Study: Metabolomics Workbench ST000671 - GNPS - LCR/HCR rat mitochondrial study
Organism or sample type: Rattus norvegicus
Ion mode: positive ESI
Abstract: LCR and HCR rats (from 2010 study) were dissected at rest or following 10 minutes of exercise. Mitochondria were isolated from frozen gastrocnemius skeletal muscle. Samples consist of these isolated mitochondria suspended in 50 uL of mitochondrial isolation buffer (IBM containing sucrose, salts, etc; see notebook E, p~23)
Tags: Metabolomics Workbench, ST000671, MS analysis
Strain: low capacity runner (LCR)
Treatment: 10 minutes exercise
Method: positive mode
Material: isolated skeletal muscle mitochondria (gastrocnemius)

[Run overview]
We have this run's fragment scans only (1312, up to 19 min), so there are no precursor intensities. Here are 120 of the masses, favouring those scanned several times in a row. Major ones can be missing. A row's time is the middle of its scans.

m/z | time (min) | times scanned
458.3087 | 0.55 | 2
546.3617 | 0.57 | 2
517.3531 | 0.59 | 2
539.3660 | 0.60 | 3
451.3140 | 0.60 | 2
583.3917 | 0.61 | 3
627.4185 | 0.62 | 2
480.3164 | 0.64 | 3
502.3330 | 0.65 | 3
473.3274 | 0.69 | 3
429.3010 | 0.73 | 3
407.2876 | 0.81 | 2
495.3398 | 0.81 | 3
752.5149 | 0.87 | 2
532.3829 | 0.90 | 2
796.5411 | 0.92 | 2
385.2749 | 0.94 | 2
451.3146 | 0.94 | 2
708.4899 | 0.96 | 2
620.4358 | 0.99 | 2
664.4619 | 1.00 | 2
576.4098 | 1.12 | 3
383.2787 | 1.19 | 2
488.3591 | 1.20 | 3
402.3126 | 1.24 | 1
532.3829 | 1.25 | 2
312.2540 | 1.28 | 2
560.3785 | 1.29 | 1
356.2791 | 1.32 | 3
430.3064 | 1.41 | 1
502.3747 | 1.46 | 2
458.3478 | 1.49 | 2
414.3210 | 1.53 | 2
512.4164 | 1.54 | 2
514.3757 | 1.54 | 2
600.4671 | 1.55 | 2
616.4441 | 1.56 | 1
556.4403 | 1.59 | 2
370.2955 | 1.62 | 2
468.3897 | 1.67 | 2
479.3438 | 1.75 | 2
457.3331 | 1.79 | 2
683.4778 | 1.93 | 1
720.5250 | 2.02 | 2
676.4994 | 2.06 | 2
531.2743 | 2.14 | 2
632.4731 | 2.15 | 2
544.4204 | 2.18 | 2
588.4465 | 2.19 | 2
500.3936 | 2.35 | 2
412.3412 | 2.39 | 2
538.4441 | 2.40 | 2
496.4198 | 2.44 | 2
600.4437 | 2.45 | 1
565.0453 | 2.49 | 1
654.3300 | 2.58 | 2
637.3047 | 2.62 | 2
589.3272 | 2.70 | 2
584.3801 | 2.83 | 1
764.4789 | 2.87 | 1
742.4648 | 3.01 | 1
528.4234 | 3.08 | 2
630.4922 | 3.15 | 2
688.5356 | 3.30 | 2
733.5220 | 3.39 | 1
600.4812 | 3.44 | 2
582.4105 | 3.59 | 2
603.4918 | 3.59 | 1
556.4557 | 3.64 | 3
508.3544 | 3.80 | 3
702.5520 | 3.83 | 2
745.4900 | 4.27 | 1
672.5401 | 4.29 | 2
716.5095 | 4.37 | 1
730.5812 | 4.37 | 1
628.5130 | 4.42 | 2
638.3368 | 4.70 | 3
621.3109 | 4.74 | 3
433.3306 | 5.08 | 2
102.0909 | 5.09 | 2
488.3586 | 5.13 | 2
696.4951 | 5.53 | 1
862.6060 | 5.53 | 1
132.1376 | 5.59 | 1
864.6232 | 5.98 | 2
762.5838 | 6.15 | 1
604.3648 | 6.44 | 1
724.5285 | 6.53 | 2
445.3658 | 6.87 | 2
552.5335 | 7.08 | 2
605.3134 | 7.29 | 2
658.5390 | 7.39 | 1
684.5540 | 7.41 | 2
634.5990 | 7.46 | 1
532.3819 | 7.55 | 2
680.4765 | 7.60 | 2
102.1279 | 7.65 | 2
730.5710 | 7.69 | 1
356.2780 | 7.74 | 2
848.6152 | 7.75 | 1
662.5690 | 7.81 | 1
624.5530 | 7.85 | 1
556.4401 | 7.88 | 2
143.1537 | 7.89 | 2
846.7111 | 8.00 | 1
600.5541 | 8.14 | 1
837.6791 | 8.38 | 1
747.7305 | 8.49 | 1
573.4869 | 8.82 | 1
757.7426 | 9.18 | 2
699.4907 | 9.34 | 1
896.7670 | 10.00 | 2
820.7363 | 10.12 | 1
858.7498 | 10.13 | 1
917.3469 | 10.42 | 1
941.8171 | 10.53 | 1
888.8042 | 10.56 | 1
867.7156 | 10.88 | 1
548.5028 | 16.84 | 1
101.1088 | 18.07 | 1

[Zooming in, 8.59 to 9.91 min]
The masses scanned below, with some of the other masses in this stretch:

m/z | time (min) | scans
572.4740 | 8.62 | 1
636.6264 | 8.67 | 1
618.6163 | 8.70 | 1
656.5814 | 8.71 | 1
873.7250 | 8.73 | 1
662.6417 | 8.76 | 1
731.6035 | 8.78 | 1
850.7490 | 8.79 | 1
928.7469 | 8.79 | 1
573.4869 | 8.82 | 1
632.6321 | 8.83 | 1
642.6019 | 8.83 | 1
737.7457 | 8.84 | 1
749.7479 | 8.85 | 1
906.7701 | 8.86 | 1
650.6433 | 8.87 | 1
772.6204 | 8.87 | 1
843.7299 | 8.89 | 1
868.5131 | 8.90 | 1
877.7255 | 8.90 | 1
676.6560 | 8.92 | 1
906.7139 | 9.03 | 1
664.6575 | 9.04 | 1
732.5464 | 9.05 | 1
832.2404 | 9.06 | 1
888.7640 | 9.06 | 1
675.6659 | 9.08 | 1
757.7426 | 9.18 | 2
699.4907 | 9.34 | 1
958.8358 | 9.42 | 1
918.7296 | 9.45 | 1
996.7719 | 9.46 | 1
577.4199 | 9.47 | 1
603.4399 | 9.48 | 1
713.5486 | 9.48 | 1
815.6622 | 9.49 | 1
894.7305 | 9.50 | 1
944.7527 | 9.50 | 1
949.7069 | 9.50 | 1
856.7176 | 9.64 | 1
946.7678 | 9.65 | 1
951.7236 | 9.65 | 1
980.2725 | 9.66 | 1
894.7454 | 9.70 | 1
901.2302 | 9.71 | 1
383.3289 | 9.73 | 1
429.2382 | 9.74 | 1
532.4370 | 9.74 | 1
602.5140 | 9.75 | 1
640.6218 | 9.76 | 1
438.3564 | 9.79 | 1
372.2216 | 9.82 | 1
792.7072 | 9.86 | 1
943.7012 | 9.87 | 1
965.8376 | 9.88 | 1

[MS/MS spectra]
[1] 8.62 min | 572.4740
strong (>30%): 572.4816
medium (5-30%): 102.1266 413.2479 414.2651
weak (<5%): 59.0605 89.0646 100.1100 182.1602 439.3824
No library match. Formula: undetermined. Low-mass fragments fit 102.1266 C6H16N+, 59.0605 C2H7N2+.

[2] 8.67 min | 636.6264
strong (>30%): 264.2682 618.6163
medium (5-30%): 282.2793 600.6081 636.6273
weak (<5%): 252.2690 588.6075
Cer 18:1;O2/23:0, C41H81NO3, [M+H]+; ceramide by its class-specific fragments.
Annotated peaks: 636.6273 precursor; 618.6163 C41H80NO2+ (H2O lost); 600.6081 C41H78NO+ (2 H2O lost); 282.2793 C18H36NO+; 264.2682 C18H34N+

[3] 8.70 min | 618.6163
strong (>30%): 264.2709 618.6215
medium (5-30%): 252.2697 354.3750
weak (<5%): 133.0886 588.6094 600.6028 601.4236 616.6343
Elutes with scan 2, and together they fit one molecule, C41H81NO3, as [M+H]+ there and [M+H-H2O]+ here. So this ion is probably C41H80NO2+.

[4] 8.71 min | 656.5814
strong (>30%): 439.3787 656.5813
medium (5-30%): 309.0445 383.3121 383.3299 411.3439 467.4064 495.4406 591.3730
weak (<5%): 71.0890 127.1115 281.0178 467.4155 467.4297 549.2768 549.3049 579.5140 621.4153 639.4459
Ion formula C39H78NO6+; adduct and structure open. (p = 0.98). Likely class: Glycerolipids. A better scan would help confirm this.
Annotated peaks: 656.5813 precursor; 495.4406 C31H59O4+ (C8H19NO2 lost); 467.4064 C29H55O4+ (C10H23NO2 lost); 439.3787 C27H51O4+

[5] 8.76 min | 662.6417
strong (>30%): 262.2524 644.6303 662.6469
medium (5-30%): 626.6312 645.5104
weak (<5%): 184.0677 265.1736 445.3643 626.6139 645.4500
Likely formula C43H83NO3 ([M+H]+, ion C43H84NO3+). (p = 0.95).
Annotated peaks: 662.6469 precursor; 644.6303 C43H82NO2+ (H2O lost); 262.2524 C18H32N+

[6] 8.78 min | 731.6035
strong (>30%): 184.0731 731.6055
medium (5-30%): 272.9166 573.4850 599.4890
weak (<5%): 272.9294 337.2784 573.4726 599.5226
Fragments are those of a sphingomyelin. Mass fits SM 36:1;O2, C41H83N2O6P, as [M+H]+. Only the total of carbons and double bonds is known.
Annotated peaks: 731.6055 precursor; 599.4890 C34H68N2O4P+ (C7H16O2 lost); 573.4726 C32H66N2O4P+ (C9H18O2 lost); 184.0731 C5H15NO4P+

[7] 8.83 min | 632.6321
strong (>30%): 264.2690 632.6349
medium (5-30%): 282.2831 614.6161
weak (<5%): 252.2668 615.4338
Ion formula C42H82NO2+; adduct and structure open. This ion alone may not settle the call. (p = 0.94).
Annotated peaks: 632.6349 precursor; 264.2690 C18H34N+

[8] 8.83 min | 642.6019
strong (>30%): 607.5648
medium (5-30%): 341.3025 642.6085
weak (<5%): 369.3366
Best ion formula, uncertain: C39H80NO5+.
Annotated peaks: 642.6085 precursor; 607.5648 C39H75O4+ (H2O + NH3 lost)

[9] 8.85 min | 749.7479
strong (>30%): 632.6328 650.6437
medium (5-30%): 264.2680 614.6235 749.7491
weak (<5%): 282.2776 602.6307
[M+NH4]+ of Cer 48:2;O2, C48H93NO3. (p = 0.91).
Annotated peaks: 749.7491 precursor; 650.6437 C42H84NO3+ (C6H13N lost); 632.6328 C42H82NO2+ (C6H15NO lost); 264.2680 C18H34N+

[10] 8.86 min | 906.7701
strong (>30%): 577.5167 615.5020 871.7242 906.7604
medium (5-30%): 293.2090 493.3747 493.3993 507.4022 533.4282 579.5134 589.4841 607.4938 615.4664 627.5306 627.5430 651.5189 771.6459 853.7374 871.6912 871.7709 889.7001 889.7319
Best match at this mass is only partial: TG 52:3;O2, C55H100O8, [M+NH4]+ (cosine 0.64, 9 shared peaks). Formula: undetermined.

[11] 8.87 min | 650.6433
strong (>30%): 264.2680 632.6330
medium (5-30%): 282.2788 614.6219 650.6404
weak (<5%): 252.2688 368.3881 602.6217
Cer 18:1;O2/24:0, C42H83NO3, [M+H]+; ceramide by its class-specific fragments. Double-bond positions are not determined.
Annotated peaks: 650.6404 precursor; 632.6330 C42H82NO2+ (H2O lost); 614.6219 C42H80NO+ (2 H2O lost); 282.2788 C18H36NO+; 264.2680 C18H34N+; 252.2688 C17H34N+

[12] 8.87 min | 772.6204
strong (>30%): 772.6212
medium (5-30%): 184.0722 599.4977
Best ion formula, uncertain: C44H87NO7P+. A better scan would help confirm this.

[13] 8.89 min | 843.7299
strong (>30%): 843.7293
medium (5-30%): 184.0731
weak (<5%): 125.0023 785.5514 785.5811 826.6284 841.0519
Fragments are those of a sphingomyelin. Mass fits SM 44:1;O2, C49H99N2O6P, as [M+H]+.
Annotated peaks: 843.7293 precursor; 184.0731 C5H15NO4P+

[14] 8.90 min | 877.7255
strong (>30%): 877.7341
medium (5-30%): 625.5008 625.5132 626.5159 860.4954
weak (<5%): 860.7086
Best ion formula, uncertain: C57H97O6+.

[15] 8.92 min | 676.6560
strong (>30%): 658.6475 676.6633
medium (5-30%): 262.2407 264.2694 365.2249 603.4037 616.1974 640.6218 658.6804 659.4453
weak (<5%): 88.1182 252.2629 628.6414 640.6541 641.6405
Best ion formula, uncertain: C44H86NO3+. (p = 0.79).
Annotated peaks: 676.6633 precursor; 658.6475 C44H84NO2+ (H2O lost); 628.6414 C43H82NO+ (CH4O2 lost); 264.2694 C18H34N+

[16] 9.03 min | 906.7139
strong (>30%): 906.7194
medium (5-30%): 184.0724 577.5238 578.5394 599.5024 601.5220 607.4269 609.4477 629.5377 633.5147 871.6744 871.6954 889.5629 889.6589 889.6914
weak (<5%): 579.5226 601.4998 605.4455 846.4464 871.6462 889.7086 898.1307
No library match. Formula: undetermined. Precursor loses NH3 to 889.6914, H2O + NH3 to 871.6744.

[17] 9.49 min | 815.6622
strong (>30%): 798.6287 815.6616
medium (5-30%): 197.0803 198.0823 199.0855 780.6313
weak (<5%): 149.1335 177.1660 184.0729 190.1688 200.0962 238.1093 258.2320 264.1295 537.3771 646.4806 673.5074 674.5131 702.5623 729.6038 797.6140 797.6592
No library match. Formula: undetermined. Precursor loses H2O + NH3 to 780.6313. Low-mass fragments fit 149.1335 C11H17+.

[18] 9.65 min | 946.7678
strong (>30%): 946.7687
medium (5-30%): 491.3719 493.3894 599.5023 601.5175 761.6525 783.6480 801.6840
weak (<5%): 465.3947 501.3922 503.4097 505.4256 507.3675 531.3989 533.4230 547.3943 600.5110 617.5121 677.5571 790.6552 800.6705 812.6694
Best ion formula, uncertain: C57H104NO9+. The call may need more than this one scan. (p = 0.61).
Annotated peaks: 946.7687 precursor; 801.6840 C47H93O9+ (C10H11N lost); 790.6552 C48H88NO7+ (C9H16O2 lost); 783.6480 C50H87O6+ (C7H17NO3 lost); 761.6525 C44H89O9+ (C13H15N lost); 677.5571 C38H77O9+; 617.5121 C39H69O5+; 601.5175 C39H69O4+; 599.5023 C39H67O4+; 533.4230 C33H57O5+; 507.3675 C30H51O6+; 505.4256 C32H57O4+; 503.4097 C32H55O4+; 501.3922 C32H53O4+; 493.3894 C30H53O5+; 491.3719 C30H51O5+; 465.3947 C29H53O4+

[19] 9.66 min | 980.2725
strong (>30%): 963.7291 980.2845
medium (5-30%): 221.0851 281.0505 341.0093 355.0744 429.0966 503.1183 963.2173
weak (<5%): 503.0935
Likely siloxane background ion. A better scan would help confirm this. (p = 0.93)

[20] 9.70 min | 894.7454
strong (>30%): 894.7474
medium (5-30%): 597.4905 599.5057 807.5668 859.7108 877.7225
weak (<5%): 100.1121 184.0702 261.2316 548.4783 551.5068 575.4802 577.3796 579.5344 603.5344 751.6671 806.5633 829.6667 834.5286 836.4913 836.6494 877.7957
Best ion formula, uncertain: C57H98NO6+. The selected precursor is its M+2 isotope peak. (p = 0.77)

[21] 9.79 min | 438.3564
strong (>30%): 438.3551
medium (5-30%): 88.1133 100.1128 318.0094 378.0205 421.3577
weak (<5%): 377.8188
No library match. Candidate ion formulas, none certain: C26H48NO4+, score 0.41. Low-mass fragments fit 100.1128 C6H14N+, 88.1133 C5H14N+.

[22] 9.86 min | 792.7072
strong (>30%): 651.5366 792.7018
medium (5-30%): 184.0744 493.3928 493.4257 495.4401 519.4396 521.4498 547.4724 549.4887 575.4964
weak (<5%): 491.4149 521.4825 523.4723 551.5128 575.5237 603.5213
Ion formula C49H94NO6+; adduct and structure open.

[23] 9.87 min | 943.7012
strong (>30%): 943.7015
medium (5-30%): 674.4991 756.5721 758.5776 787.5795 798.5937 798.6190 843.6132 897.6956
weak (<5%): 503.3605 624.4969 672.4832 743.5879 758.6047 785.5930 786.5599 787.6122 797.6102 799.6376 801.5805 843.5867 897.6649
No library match. Formula: undetermined. Precursor loses CH2O2 to 897.6956, C2H6O to 897.6649.

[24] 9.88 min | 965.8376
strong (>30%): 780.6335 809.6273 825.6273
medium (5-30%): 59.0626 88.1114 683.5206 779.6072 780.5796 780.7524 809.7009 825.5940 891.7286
Best ion formula, uncertain: C62H110NO6+. The selected precursor is its M+1 isotope peak.

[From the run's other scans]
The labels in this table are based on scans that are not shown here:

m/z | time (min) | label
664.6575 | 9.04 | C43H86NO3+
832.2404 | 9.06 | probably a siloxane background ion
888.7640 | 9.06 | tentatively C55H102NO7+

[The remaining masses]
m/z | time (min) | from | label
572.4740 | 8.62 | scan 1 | unknown
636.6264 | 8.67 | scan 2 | Cer 18:1;O2/23:0, C41H81NO3 [M+H]+
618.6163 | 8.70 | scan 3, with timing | probably [M+H-H2O]+ of the molecule that gives 636.6264 (Cer 18:1;O2/23:0)
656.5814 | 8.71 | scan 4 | probably C39H78NO6+
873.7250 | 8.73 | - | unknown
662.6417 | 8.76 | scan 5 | probably C43H83NO3 [M+H]+
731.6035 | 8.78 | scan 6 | SM 36:1;O2, C41H83N2O6P [M+H]+
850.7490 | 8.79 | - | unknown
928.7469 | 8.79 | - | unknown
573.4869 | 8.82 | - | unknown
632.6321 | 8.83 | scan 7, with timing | probably [M+H-H2O]+ of the molecule that gives 650.6433 (Cer 18:1;O2/24:0)
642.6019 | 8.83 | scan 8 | tentatively C39H80NO5+
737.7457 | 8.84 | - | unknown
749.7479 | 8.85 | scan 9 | Cer 48:2;O2, C48H93NO3 [M+NH4]+
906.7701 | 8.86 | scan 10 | unknown
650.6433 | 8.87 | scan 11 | Cer 18:1;O2/24:0, C42H83NO3 [M+H]+
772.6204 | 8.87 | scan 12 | tentatively C44H87NO7P+
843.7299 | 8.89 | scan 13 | SM 44:1;O2, C49H99N2O6P [M+H]+
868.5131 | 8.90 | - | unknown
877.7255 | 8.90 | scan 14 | tentatively C57H97O6+
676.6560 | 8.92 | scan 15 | tentatively C44H86NO3+
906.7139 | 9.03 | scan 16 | unknown
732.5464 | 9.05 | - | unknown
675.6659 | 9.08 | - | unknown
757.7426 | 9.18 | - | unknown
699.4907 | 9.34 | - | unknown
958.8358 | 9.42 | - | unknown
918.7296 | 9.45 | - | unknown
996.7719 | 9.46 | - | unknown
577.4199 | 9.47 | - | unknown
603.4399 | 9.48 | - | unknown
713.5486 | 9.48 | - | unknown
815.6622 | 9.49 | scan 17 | unknown
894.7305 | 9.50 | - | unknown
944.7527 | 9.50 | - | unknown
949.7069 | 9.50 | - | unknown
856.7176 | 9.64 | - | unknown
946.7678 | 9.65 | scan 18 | tentatively C57H104NO9+
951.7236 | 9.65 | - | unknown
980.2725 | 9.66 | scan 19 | probably a siloxane background ion
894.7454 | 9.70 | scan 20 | perhaps an isotope peak of C57H98NO6+
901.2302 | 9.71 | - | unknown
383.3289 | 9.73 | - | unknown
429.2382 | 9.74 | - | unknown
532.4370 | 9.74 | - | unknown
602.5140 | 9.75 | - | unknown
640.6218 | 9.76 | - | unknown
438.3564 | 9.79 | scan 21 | unknown
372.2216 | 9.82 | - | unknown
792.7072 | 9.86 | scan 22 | probably C49H94NO6+
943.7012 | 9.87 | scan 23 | unknown
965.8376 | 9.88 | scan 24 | perhaps an isotope peak of C62H110NO6+

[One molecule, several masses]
- At 8.67 min, 2 masses probably come from one molecule, Cer 18:1;O2/23:0 (C41H81NO3): 636.6264 [M+H]+ and 618.6163 [M+H-H2O]+.
- At 8.87 min, 2 masses probably come from one molecule, Cer 18:1;O2/24:0 (C42H83NO3): 650.6433 [M+H]+ and 632.6321 [M+H-H2O]+.